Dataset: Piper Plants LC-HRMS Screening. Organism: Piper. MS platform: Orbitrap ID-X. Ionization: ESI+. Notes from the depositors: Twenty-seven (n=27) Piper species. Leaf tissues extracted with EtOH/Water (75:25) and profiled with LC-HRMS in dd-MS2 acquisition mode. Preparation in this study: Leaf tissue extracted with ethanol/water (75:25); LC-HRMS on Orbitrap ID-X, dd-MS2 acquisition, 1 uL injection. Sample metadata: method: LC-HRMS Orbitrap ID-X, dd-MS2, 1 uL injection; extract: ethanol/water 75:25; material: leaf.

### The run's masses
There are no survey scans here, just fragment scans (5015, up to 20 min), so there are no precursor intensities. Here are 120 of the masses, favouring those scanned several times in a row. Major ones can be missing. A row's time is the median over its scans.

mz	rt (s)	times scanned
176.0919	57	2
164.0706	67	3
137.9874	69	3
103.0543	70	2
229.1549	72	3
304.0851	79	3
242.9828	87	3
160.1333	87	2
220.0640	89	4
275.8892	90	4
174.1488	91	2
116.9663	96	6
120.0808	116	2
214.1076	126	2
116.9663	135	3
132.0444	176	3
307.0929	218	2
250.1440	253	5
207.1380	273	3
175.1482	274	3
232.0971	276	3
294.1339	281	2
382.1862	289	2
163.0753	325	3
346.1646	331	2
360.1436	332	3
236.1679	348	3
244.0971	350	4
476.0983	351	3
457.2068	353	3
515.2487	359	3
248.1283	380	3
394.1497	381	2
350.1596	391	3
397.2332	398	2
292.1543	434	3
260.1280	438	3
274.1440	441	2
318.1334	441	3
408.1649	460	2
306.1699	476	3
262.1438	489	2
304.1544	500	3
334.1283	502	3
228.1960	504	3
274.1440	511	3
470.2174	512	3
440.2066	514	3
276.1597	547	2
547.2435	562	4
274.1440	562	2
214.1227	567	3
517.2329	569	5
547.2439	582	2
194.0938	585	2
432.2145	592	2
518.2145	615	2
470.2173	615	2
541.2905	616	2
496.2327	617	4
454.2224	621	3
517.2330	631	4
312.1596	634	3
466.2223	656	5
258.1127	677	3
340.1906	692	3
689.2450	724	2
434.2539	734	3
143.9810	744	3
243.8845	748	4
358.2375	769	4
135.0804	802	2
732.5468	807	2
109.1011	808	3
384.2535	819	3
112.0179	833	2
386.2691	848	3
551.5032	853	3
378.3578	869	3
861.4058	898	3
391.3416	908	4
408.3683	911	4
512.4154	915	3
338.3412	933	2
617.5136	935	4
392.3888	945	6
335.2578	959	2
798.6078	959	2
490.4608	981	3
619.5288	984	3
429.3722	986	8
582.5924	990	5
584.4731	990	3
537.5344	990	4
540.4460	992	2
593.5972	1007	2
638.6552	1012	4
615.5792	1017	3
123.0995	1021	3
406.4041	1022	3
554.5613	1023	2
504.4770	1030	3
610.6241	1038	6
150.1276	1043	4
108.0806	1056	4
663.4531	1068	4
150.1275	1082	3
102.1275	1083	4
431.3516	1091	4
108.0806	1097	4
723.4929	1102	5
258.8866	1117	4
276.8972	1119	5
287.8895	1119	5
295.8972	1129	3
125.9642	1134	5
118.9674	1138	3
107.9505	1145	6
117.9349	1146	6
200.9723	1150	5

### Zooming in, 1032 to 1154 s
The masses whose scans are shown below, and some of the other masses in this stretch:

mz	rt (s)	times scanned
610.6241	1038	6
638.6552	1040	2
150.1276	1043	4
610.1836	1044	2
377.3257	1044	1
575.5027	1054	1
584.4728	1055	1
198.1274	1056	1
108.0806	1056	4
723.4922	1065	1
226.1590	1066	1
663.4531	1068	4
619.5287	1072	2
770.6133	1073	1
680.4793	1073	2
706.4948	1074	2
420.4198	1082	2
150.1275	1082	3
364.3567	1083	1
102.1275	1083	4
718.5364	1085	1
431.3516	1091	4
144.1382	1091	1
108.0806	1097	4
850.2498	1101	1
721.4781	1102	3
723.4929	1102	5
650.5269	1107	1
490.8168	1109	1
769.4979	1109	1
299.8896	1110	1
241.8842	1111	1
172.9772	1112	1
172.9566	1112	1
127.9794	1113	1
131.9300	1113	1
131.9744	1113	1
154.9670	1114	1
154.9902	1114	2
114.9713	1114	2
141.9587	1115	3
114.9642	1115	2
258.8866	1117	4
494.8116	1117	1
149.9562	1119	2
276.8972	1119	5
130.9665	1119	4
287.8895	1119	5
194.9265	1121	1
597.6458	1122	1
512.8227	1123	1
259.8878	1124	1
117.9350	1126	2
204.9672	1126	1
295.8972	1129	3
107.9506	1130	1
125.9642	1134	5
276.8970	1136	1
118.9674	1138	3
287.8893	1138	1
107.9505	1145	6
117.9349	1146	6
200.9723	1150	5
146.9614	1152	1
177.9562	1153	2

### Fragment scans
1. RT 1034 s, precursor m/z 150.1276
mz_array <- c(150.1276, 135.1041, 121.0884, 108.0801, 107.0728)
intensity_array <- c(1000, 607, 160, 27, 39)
Ion formula C10H16N+; adduct and structure open. Confidence 1.00.
Assigned peaks: 150.1276 C10H16N+ precursor; 135.1041 C9H13N+•; 121.0884 C8H11N+•; 108.0801 C7H10N+

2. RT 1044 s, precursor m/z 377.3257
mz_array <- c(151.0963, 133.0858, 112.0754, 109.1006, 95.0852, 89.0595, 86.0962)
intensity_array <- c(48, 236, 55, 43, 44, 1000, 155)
Fragments with one fitting formula: 133.0858 C6H13O3+, 112.0754 C6H10NO+, 89.0595 C4H9O2+, 86.0962 C5H12N+. Commonly read as 133.0858 (polyethylene glycol unit), 89.0595 (polyethylene glycol unit), 86.0962 (leucine or isoleucine immonium), though other structures fit. No formula scored well. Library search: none.

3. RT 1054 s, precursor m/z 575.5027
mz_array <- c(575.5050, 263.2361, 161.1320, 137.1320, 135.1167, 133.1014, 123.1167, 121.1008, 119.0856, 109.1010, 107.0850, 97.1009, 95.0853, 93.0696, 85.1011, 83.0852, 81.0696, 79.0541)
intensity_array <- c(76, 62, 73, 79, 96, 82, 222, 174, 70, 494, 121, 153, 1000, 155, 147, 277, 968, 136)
Ion formula probably C37H67O4+. The call may need more than this one scan. Confidence 0.69.
Assigned peaks: 575.5050 C37H67O4+ precursor; 263.2361 C18H31O+; 161.1320 C12H17+; 137.1320 C10H17+; 135.1167 C10H15+; 133.1014 C10H13+; 123.1167 C9H15+; 121.1008 C9H13+; 119.0856 C9H11+; 109.1010 C8H13+; 107.0850 C8H11+; 97.1009 C7H13+; 95.0853 C7H11+; 93.0696 C7H9+; 85.1011 C6H13+; 83.0852 C6H11+; 81.0696 C6H9+; 79.0541 C6H7+

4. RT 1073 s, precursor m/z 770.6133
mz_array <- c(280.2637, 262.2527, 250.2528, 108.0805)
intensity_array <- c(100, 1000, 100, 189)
[M+H]+ of HexCer 38:2;O3, C44H83NO9. Confidence 0.94.
Assigned peaks: 280.2637 C18H34NO+; 262.2527 C18H32N+; 250.2528 C17H32N+; 108.0805 C7H10N+

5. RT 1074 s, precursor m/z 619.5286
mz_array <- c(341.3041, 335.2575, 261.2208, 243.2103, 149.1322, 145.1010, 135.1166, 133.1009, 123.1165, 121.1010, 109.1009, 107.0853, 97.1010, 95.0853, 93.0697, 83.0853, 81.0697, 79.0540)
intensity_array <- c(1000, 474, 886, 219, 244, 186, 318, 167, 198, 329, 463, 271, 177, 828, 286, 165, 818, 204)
Likely formula C39H70O5 ([M+H]+, ion C39H71O5+). Confidence 0.98.
Assigned peaks: 341.3041 C21H41O3+; 335.2575 C21H35O3+; 261.2208 C18H29O+; 243.2103 C18H27+; 149.1322 C11H17+; 145.1010 C11H13+; 135.1166 C10H15+; 133.1009 C10H13+; 123.1165 C9H15+; 121.1010 C9H13+; 109.1009 C8H13+; 107.0853 C8H11+; 97.1010 C7H13+; 95.0853 C7H11+; 93.0697 C7H9+; 83.0853 C6H11+; 81.0697 C6H9+; 79.0540 C6H7+

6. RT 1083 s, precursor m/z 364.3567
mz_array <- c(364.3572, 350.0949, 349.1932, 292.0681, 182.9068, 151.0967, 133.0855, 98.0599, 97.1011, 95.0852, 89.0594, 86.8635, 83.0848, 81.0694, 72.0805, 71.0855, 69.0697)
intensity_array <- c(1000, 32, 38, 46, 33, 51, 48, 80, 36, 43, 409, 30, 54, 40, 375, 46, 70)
Ion formula C24H46NO+; adduct and structure open. This scan alone may not settle the call. Confidence 0.93.
Assigned peaks: 364.3572 C24H46NO+ precursor; 98.0599 C5H8NO+; 97.1011 C7H13+; 95.0852 C7H11+; 83.0848 C6H11+; 81.0694 C6H9+; 72.0805 C4H10N+; 71.0855 C5H11+; 69.0697 C5H9+

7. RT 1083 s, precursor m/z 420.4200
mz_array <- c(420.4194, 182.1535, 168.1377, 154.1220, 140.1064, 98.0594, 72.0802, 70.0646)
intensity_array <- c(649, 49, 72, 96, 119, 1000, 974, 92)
A weak lead: FA 24:1 amide of pyrrolidine, C28H53NO, [M+H]+. Confidence 0.67.
Assigned peaks: 420.4194 C28H54NO+ precursor; 182.1535 C11H20NO+; 168.1377 C10H18NO+; 154.1220 C9H16NO+; 140.1064 C8H14NO+; 98.0594 C5H8NO+; 72.0802 C4H10N+; 70.0646 C4H8N+

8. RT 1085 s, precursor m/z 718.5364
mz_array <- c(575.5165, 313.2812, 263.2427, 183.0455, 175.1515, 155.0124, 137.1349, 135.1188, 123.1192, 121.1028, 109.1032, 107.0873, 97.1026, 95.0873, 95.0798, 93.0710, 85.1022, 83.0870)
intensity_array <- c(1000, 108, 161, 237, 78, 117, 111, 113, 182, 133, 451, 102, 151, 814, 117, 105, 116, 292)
Probably PE 34:1, C39H76NO8P, as [M+H]+.

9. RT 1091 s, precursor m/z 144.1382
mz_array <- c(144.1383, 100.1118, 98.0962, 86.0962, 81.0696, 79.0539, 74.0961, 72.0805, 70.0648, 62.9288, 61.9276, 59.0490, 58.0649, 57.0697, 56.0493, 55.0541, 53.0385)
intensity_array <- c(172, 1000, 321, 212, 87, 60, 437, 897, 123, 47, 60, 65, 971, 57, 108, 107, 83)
Likely formula C8H17NO ([M+H]+, ion C8H18NO+). Confidence 0.90.
Assigned peaks: 144.1383 C8H18NO+ precursor; 100.1118 C6H14N+; 98.0962 C6H12N+; 86.0962 C5H12N+; 81.0696 C6H9+; 79.0539 C6H7+; 74.0961 C4H12N+; 72.0805 C4H10N+; 70.0648 C4H8N+; 59.0490 C3H7O+; 58.0649 C3H8N+; 57.0697 C4H9+; 56.0493 C3H6N+; 55.0541 C4H7+; 53.0385 C4H5+
Ranked candidates for C8H17NO [M+H]+: 26% 3-(diethylamino)butan-2-one, CCN(CC)C(C)C(C)=O; 74% none of these

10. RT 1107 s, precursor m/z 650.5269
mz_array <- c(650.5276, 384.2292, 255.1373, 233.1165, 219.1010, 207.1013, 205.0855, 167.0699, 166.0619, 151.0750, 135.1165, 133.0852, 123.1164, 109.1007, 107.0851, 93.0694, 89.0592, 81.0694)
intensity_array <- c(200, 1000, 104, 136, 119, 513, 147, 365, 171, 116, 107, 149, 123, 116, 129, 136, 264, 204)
Fragments with one fitting formula: 135.1165 C10H15+, 123.1164 C9H15+, 109.1007 C8H13+, 107.0851 C8H11+, 93.0694 C7H9+, 89.0592 C4H9O2+, 81.0694 C6H9+. Commonly read as 89.0592 (polyethylene glycol unit), though other structures fit. No formula scored well. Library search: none.

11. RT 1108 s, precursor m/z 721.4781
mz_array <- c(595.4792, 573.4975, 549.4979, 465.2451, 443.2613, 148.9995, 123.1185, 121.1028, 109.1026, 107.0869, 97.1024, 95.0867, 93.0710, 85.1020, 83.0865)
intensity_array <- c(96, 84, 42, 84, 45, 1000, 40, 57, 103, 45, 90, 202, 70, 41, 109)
Ion formula C39H71NaO8P+; adduct and structure open. This ion alone may not settle the call. Confidence 0.97.
Assigned peaks: 549.4979 C37H66NaO+; 85.1020 C6H13+

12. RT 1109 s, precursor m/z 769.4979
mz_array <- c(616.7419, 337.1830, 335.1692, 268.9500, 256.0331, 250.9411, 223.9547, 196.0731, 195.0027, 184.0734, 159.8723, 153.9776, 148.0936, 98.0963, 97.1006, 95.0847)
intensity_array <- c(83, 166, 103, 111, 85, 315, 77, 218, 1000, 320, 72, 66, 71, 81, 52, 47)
Fragments with one fitting formula: 98.0963 C6H12N+, 97.1006 C7H13+. No formula scored well. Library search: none.

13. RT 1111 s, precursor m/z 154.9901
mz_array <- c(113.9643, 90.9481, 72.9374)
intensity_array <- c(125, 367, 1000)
Likely inorganic or metal-containing ion. Confidence 0.80.

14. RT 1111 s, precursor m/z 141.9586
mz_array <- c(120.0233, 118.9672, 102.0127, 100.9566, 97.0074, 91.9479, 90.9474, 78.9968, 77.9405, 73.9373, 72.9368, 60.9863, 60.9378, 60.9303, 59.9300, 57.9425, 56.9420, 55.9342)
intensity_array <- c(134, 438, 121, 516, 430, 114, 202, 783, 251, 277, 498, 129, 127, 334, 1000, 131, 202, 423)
Likely inorganic or metal-containing ion. Confidence 0.80.

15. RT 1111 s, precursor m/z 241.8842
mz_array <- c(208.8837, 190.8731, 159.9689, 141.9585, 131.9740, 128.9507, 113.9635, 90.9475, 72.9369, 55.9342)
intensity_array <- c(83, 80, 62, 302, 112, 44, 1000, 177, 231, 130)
Likely inorganic or metal-containing ion. Confidence 0.80.

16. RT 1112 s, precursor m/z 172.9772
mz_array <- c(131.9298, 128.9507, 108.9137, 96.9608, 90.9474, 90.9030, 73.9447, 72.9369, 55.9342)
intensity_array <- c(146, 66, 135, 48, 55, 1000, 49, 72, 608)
Likely inorganic or metal-containing ion. Confidence 0.80.

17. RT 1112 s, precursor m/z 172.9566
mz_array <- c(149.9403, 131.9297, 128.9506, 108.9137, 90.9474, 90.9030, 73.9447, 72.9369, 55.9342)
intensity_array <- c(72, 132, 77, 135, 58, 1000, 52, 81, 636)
Likely inorganic or metal-containing ion. Confidence 0.80.

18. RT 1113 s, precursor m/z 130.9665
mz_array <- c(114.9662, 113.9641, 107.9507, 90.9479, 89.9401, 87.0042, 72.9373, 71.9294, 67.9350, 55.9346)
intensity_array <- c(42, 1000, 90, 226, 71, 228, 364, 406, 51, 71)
Likely inorganic or metal-containing ion. Confidence 0.80.

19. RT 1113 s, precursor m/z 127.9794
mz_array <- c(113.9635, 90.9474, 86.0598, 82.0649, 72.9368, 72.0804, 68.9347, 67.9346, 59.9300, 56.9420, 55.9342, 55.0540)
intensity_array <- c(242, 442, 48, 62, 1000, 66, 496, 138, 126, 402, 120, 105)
Likely inorganic or metal-containing ion. Confidence 0.80.

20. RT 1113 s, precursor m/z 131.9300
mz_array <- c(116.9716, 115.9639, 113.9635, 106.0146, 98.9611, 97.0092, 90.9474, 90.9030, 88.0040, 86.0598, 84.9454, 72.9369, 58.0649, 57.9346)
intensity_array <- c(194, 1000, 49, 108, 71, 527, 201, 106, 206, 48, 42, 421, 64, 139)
Likely inorganic or metal-containing ion. Confidence 0.80.

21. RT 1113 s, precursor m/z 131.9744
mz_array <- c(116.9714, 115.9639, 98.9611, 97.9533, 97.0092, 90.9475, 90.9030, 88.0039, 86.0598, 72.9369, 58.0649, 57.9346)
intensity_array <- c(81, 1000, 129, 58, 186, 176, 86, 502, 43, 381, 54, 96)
Likely inorganic or metal-containing ion. Confidence 0.80.

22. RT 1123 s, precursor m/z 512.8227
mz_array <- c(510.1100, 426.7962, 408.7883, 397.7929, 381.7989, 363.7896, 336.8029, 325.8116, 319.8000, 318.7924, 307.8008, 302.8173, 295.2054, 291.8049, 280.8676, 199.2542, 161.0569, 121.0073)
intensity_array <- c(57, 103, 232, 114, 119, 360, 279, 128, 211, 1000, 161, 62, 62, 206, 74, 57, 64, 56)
Likely inorganic or metal-containing ion. Confidence 0.80.

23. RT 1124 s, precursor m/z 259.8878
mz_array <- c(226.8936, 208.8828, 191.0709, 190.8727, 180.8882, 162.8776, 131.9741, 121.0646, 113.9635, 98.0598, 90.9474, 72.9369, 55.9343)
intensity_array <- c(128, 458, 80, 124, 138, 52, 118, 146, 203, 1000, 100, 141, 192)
Likely inorganic or metal-containing ion. Confidence 0.65.

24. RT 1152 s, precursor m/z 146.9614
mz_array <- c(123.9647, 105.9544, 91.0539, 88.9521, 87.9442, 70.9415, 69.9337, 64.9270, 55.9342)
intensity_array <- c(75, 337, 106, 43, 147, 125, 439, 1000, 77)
Likely inorganic or metal-containing ion. Confidence 0.80.

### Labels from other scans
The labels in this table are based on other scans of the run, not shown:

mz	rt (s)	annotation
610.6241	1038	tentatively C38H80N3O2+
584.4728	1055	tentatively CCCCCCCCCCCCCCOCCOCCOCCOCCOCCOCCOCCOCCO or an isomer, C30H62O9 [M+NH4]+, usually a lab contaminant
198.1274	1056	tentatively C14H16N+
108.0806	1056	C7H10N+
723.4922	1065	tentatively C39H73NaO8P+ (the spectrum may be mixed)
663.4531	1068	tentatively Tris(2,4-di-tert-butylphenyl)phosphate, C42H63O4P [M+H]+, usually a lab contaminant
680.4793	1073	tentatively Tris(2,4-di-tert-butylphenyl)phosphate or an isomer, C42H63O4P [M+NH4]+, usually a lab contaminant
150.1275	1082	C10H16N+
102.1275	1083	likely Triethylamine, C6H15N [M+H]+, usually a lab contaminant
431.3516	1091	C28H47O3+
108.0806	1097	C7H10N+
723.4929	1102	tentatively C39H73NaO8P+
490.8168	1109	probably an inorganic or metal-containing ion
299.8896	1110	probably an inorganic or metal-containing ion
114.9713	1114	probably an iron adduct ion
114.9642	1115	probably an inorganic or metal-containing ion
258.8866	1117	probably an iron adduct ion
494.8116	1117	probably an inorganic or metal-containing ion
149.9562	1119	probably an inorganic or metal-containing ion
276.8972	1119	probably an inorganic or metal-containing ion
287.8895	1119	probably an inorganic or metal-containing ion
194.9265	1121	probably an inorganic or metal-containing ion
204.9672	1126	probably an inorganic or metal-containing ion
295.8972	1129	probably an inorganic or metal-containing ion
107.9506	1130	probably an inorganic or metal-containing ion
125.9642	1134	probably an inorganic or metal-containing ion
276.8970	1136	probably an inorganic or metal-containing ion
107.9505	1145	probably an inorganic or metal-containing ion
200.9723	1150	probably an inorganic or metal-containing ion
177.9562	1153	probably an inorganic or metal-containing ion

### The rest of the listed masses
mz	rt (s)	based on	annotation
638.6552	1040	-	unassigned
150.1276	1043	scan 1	C10H16N+
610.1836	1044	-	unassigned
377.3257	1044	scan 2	unassigned
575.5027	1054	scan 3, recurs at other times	tentatively C37H67O4+ (perhaps background, or a peak's tail)
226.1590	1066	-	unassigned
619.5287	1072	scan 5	probably C39H70O5 [M+H]+
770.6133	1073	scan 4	HexCer 38:2;O3, C44H83NO9 [M+H]+
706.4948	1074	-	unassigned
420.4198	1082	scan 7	tentatively FA 24:1 amide of pyrrolidine, C28H53NO [M+H]+
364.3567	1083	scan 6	probably C24H46NO+
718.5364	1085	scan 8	likely PE 34:1, C39H76NO8P [M+H]+
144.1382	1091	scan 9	probably C8H17NO [M+H]+
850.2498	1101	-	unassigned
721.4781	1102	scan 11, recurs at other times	probably C39H71NaO8P+ (perhaps background, or a peak's tail)
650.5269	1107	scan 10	unassigned
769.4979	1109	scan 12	unassigned
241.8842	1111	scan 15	probably an inorganic or metal-containing ion
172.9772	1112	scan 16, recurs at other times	probably an inorganic or metal-containing ion (perhaps background, or a peak's tail)
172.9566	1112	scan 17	probably an inorganic or metal-containing ion
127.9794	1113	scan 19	probably an inorganic or metal-containing ion
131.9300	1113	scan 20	probably an inorganic or metal-containing ion
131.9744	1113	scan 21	probably an inorganic or metal-containing ion
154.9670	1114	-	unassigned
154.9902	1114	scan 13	probably an inorganic or metal-containing ion
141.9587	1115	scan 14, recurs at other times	probably an inorganic or metal-containing ion (perhaps background, or a peak's tail)
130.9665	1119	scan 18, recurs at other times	probably an inorganic or metal-containing ion (perhaps background, or a peak's tail)
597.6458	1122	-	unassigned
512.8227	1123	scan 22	probably an inorganic or metal-containing ion
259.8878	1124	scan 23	probably an inorganic or metal-containing ion
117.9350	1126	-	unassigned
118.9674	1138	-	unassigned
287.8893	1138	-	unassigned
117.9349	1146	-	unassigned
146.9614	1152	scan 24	probably an inorganic or metal-containing ion